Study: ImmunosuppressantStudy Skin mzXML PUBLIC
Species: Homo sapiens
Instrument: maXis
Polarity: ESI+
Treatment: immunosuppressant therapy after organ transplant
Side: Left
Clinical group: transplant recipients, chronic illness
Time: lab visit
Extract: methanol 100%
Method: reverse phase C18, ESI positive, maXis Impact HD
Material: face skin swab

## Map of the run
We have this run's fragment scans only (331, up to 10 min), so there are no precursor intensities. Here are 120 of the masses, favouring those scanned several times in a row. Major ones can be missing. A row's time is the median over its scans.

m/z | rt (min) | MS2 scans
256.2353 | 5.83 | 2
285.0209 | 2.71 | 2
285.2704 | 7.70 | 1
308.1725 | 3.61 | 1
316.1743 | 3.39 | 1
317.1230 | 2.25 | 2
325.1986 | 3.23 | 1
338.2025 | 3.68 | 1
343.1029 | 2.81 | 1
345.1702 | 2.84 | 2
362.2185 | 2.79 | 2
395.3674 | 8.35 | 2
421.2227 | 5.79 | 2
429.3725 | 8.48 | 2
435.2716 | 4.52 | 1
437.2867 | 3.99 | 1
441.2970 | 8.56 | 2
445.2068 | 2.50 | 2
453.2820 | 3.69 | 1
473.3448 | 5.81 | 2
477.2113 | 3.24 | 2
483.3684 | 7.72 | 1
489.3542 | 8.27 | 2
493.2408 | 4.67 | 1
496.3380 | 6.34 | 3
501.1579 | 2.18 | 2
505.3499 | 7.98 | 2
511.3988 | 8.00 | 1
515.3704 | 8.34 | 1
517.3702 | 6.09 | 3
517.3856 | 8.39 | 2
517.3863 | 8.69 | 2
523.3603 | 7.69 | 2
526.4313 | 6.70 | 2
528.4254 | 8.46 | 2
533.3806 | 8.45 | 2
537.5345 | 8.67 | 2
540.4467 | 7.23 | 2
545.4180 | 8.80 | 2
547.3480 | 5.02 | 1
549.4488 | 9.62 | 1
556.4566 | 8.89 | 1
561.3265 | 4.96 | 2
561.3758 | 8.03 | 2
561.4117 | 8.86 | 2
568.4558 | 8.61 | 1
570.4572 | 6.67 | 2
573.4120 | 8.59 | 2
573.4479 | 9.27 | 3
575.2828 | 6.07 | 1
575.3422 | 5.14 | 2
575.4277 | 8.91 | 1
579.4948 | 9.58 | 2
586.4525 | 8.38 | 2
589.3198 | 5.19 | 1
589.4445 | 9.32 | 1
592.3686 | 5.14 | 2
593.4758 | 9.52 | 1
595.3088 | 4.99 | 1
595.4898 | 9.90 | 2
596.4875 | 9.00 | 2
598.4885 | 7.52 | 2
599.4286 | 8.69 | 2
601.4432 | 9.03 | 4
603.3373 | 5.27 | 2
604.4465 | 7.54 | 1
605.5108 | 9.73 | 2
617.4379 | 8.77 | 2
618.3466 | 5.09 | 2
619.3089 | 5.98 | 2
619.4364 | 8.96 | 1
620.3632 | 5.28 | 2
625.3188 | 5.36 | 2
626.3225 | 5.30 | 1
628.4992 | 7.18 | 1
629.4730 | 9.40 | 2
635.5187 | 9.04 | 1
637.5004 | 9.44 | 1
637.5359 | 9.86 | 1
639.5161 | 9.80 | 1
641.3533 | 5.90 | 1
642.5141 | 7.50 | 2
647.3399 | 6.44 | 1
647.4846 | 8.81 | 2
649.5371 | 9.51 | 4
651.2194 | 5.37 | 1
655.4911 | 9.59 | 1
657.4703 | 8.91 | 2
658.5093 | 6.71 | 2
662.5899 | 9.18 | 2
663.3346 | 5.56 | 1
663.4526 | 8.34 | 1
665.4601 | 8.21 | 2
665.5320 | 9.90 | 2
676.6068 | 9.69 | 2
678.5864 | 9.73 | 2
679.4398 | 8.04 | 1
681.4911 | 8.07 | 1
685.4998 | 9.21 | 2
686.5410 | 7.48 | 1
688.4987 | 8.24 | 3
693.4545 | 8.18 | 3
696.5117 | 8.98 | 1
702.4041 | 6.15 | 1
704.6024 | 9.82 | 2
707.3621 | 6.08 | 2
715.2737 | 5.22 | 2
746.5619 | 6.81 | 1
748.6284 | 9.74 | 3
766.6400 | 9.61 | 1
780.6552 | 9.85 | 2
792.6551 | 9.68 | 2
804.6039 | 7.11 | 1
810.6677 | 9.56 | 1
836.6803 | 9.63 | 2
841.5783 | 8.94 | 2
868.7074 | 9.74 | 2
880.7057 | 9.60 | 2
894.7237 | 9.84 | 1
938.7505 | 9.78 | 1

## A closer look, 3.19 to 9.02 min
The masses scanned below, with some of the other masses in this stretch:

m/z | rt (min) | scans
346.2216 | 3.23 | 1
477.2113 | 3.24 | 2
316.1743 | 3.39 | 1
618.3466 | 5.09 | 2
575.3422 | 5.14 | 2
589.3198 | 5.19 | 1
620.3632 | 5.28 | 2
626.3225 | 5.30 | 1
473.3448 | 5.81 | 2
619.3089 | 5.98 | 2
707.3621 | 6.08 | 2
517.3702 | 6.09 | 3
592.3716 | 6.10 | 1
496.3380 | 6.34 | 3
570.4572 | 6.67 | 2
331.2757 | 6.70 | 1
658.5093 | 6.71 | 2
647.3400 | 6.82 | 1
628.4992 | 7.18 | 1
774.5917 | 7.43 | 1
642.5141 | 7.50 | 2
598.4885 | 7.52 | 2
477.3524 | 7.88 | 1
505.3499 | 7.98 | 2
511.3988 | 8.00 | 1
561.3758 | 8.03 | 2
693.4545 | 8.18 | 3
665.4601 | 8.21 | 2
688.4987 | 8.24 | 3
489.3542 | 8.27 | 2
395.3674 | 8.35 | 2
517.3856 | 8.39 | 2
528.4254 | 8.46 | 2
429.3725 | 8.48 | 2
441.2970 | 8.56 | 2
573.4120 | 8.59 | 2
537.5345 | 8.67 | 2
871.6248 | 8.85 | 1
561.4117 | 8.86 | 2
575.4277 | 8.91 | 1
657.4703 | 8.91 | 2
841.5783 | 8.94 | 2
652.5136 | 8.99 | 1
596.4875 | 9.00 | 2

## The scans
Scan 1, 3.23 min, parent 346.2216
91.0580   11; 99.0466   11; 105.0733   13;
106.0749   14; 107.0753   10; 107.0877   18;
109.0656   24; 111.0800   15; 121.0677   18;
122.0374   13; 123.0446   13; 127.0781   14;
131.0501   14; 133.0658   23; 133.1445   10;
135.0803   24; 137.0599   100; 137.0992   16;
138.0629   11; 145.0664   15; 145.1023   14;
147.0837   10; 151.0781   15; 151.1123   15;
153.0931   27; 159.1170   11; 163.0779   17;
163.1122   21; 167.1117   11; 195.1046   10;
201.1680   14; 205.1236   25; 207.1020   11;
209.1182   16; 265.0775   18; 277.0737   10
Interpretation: By mass alone: 163.1122 C11H15O+, 159.1170 C12H15+, 151.1123 C10H15O+, 145.1023 C11H13+, 133.1445 C5H17N4+, 123.0446 C7H7O2+, 109.0656 C7H9O+. No confident formula. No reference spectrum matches.

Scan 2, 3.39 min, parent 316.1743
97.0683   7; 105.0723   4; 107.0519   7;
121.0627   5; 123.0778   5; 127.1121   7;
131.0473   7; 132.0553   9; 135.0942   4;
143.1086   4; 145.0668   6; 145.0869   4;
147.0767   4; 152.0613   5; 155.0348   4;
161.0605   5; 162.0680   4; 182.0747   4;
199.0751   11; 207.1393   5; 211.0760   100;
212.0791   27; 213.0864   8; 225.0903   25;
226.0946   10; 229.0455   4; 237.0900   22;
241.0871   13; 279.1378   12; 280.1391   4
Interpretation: Ion formula probably C15H26NO6+. This spectrum alone may not be enough to confirm it. Much of the strong signal is not assigned to this ion.

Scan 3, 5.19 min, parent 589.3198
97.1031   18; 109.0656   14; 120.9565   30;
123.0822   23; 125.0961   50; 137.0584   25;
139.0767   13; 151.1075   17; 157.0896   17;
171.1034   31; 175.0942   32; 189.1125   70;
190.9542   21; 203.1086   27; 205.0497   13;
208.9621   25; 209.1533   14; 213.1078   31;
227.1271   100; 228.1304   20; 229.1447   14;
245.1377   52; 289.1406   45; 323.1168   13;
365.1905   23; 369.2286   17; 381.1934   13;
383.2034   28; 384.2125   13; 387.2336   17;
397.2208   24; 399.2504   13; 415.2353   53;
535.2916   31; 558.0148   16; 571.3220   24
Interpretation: By mass alone: 151.1075 C5H15N2O3+, 109.0656 C7H9O+. No confident formula. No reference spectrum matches.

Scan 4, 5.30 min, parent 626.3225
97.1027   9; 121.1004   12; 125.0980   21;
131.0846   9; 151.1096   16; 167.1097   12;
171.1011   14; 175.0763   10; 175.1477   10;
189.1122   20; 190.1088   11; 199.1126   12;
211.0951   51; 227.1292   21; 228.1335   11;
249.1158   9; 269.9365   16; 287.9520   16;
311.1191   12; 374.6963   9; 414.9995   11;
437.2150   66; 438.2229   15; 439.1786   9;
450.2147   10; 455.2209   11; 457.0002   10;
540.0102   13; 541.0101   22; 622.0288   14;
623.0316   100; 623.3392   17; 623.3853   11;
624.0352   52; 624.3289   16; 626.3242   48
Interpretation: Ion formula probably C30H50NaO12+. What was isolated is the M+1 isotope of that ion.

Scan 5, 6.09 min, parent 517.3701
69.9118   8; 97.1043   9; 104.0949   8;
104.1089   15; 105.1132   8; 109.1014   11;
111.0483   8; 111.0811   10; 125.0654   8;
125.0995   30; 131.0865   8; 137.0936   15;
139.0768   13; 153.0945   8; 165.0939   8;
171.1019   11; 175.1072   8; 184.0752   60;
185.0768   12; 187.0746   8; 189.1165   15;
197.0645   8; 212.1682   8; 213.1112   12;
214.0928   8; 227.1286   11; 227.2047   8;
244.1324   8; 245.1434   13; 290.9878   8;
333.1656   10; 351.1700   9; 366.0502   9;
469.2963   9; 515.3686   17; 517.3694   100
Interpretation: By mass alone: 131.0865 C10H11+, 111.0811 C7H11O+, 109.1014 C8H13+, 105.1132 C3H13N4+. No confident formula. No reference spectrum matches.

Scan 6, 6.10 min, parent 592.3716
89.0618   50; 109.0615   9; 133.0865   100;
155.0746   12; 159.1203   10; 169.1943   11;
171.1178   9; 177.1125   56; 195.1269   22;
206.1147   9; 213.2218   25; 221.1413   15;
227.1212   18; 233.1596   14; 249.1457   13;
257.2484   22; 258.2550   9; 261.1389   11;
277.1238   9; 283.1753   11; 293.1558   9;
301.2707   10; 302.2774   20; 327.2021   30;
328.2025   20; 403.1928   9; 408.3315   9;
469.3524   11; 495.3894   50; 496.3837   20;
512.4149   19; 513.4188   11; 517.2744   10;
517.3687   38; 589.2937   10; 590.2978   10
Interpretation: Ion formula probably C26H58NO11S+. Estimated probability 0.75.
Fragment ions:
  496.3837 C25H54NO8+ (loss of CH4O3S)
  495.3894 C26H55O8+ (loss of H3NO3S)
  327.2021 C14H31O8+
  293.1558 C17H25O2S+
  283.1753 C12H27O7+
  257.2484 C16H33O2+
  221.1413 C13H19NO2+•
  213.2218 C14H29O+
  177.1125 C8H17O4+
  171.1178 C13H15+
  169.1943 C12H25+
  159.1203 C9H19S+
  133.0865 C6H13O3+

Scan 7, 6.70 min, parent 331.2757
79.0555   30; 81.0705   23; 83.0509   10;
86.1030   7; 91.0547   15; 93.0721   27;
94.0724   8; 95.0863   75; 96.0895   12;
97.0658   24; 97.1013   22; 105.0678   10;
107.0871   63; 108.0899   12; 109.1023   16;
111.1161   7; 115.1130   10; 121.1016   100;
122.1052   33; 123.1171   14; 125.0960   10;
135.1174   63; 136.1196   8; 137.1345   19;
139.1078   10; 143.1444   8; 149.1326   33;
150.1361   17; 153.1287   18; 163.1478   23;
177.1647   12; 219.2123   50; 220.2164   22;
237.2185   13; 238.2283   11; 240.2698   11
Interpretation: By mass alone: 163.1478 C12H19+, 149.1326 C11H17+, 135.1174 C10H15+, 123.1171 C9H15+, 121.1016 C9H13+, 111.1161 C8H15+, 97.1013 C7H13+, 97.0658 C6H9O+, 95.0863 C7H11+, 91.0547 C7H7+, 81.0705 C6H9+. Commonly read as 91.0547 (benzyl or tropylium), though other structures fit. No confident formula. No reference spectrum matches.

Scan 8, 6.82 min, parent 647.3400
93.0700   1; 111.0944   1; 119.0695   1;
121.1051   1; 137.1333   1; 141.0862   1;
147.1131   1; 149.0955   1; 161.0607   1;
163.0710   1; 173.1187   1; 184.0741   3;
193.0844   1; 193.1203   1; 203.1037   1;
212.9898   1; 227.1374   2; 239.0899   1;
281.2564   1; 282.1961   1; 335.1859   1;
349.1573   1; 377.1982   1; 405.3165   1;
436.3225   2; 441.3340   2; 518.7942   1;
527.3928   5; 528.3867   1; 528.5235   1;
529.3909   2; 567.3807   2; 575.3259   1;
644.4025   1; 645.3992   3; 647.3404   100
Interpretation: Precursor loses SO3 to 567.3807. By mass alone: 137.1333 C10H17+, 119.0695 C5H11O3+, 93.0700 C7H9+. No confident formula. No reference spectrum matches.

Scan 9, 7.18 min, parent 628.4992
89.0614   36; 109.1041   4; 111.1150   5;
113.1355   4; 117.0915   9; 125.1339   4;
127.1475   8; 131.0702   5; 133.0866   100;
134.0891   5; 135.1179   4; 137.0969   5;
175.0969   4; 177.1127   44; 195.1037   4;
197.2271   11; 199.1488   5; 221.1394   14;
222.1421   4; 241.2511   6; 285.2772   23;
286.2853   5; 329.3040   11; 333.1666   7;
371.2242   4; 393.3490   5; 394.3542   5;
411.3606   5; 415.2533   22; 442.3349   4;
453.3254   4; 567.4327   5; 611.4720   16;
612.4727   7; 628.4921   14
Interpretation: Likely formula C32H66O10 ([M+NH4]+, ion C32H70NO10+). Estimated probability 0.96. Likely class: Organooxygen compounds.
Fragment ions:
  611.4720 C32H67O10+ (loss of NH3)
  415.2533 C18H39O10+
  329.3040 C20H41O3+
  285.2772 C18H37O2+
  241.2511 C16H33O+
  221.1394 C10H21O5+
  199.1488 C15H19+
  197.2271 C14H29+
  177.1127 C8H17O4+
  175.0969 C8H15O4+
  137.0969 C9H13O+
  135.1179 C10H15+
  133.0866 C6H13O3+
  131.0702 C6H11O3+
  127.1475 C9H19+
  117.0915 C6H13O2+

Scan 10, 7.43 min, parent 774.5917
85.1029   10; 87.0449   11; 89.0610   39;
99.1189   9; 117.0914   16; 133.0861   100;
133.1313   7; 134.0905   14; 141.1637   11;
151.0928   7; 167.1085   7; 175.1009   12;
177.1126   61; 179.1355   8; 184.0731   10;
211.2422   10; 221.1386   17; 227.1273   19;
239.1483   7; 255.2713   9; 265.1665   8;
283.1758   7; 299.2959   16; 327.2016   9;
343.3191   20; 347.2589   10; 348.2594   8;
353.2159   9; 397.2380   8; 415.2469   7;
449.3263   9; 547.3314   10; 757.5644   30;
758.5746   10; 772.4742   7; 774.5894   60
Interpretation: [M+NH4]+ of C39H80O13; probably CCCCCCCCCCCCCCCOCCOCCOCCOCCOCCOCCOCCOCCOCCOCCOCCOCCO or a near isomer. Estimated probability 0.71. Likely class: Organooxygen compounds.
Fragment ions:
  774.5894 C39H84NO13+ precursor
  757.5644 C39H81O13+ (loss of NH3)
  547.3314 C24H51O13+
  415.2469 C25H35O5+
  397.2380 C25H33O4+
  353.2159 C16H33O8+
  347.2589 C22H35O3+
  343.3191 C21H43O3+
  327.2016 C14H31O8+
  299.2959 C19H39O2+
  283.1758 C12H27O7+
  239.1483 C10H23O6+
  227.1273 C12H19O4+
  221.1386 C10H21O5+
  211.2422 C15H31+
  177.1126 C8H17O4+
  141.1637 C10H21+
  133.0861 C6H13O3+
  117.0914 C6H13O2+
  87.0449 C4H7O2+

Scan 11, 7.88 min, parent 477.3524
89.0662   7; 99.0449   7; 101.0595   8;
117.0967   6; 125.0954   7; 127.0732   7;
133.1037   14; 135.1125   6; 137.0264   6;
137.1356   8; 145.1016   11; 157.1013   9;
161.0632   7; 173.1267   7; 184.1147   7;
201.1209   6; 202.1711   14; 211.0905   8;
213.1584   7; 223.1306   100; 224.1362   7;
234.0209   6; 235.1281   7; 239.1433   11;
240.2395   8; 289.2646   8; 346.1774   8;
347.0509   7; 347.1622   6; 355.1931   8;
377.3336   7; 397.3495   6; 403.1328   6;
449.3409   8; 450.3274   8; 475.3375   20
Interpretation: By mass alone: 157.1013 C12H13+, 145.1016 C11H13+, 135.1125 C5H15N2O2+, 99.0449 C5H7O2+. No confident formula. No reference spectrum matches.

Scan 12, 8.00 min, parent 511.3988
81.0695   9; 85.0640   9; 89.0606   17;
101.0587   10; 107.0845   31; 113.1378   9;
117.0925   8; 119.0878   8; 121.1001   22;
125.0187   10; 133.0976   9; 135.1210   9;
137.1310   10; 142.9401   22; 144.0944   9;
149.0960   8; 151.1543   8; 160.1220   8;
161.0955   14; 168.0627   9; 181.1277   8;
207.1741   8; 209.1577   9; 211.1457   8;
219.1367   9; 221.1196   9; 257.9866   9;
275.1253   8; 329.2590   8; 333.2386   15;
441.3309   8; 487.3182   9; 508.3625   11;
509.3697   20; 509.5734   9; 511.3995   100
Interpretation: By mass alone: 89.0606 C4H9O2+, 81.0695 C6H9+. Commonly read as 89.0606 (polyethylene glycol unit), though other structures fit. No confident formula. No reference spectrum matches.

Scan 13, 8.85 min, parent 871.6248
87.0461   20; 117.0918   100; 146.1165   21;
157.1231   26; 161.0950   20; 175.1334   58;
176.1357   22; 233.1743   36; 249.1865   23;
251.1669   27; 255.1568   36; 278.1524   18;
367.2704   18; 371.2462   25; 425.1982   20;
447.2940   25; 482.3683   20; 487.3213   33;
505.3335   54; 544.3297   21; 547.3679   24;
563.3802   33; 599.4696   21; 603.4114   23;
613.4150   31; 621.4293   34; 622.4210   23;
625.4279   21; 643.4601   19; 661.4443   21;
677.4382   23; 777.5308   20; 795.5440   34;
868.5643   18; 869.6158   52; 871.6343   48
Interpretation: By mass alone: 157.1231 C9H17O2+, 117.0918 C6H13O2+. No confident formula. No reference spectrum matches.

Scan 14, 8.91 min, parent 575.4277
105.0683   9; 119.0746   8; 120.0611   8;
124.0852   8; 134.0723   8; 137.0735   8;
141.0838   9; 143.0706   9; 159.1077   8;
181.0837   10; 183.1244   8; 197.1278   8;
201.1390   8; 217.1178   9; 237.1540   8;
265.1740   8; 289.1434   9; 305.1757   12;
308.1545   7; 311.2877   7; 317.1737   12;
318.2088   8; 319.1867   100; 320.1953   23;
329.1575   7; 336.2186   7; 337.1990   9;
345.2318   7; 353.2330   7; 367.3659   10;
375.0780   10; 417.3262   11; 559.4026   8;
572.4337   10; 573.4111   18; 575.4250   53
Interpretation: Ion formula probably C33H60NaO6+. Estimated probability 0.57.
Fragment ions:
  575.4250 C33H60NaO6+ precursor
  353.2330 C20H33O5+
  319.1867 C17H28NaO4+
  317.1737 C17H26NaO4+
  305.1757 C18H25O4+
  181.0837 C8H14NaO3+
  143.0706 C7H11O3+

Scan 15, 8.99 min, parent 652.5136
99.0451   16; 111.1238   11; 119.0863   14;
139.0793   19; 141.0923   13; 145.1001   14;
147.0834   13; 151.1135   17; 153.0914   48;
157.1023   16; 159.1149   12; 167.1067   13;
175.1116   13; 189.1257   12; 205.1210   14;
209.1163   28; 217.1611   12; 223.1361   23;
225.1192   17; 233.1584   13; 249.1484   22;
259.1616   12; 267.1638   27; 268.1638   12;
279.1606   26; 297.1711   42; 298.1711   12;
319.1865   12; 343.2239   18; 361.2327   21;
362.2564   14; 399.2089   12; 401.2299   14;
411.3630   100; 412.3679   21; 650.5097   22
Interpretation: Ion formula probably C38H70NO7+. This ion alone may not settle the call.

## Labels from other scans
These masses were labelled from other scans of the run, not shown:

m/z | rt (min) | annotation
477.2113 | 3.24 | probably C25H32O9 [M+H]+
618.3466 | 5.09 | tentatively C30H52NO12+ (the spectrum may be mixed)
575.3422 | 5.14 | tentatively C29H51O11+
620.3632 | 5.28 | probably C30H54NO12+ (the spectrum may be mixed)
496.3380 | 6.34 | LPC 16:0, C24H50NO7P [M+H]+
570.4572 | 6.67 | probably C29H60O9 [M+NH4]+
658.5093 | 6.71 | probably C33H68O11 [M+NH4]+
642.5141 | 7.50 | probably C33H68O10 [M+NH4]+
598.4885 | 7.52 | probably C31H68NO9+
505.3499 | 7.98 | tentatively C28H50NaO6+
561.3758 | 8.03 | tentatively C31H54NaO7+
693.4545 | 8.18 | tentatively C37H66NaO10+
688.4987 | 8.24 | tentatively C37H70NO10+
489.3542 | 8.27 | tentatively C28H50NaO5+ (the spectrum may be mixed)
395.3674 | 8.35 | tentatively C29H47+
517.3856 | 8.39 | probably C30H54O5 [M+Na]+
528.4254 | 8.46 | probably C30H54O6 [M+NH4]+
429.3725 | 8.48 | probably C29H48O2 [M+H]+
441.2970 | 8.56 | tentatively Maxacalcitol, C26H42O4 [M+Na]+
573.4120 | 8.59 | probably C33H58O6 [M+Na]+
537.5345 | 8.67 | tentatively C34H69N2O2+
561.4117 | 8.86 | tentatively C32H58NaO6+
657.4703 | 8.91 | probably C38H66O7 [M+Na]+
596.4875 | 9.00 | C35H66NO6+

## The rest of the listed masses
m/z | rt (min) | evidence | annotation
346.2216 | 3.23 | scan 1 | unknown
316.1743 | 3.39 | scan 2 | tentatively C15H26NO6+ (the spectrum may be mixed)
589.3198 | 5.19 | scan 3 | unknown
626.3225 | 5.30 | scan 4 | perhaps an isotope peak of C30H50NaO12+
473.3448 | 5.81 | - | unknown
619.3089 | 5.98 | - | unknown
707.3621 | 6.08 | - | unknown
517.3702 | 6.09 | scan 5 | unknown
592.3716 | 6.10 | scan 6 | tentatively C26H58NO11S+
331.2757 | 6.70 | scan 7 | unknown
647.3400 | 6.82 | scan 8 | unknown
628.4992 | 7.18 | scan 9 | probably C32H66O10 [M+NH4]+
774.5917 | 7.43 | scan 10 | likely CCCCCCCCCCCCCCCOCCOCCOCCOCCOCCOCCOCCOCCOCCOCCOCCOCCO or an isomer, C39H80O13 [M+NH4]+, usually a lab contaminant
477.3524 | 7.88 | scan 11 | unknown
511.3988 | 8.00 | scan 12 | unknown
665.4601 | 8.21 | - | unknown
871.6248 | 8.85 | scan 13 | unknown
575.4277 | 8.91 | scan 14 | tentatively C33H60NaO6+
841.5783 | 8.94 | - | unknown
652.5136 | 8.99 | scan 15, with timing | probably [M+NH4]+ of the molecule that gives 657.4703 (C38H66O7)

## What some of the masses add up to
- At 8.91 min, 2 masses probably come from one molecule, C38H66O7: 657.4703 [M+Na]+ and 652.5136 [M+NH4]+.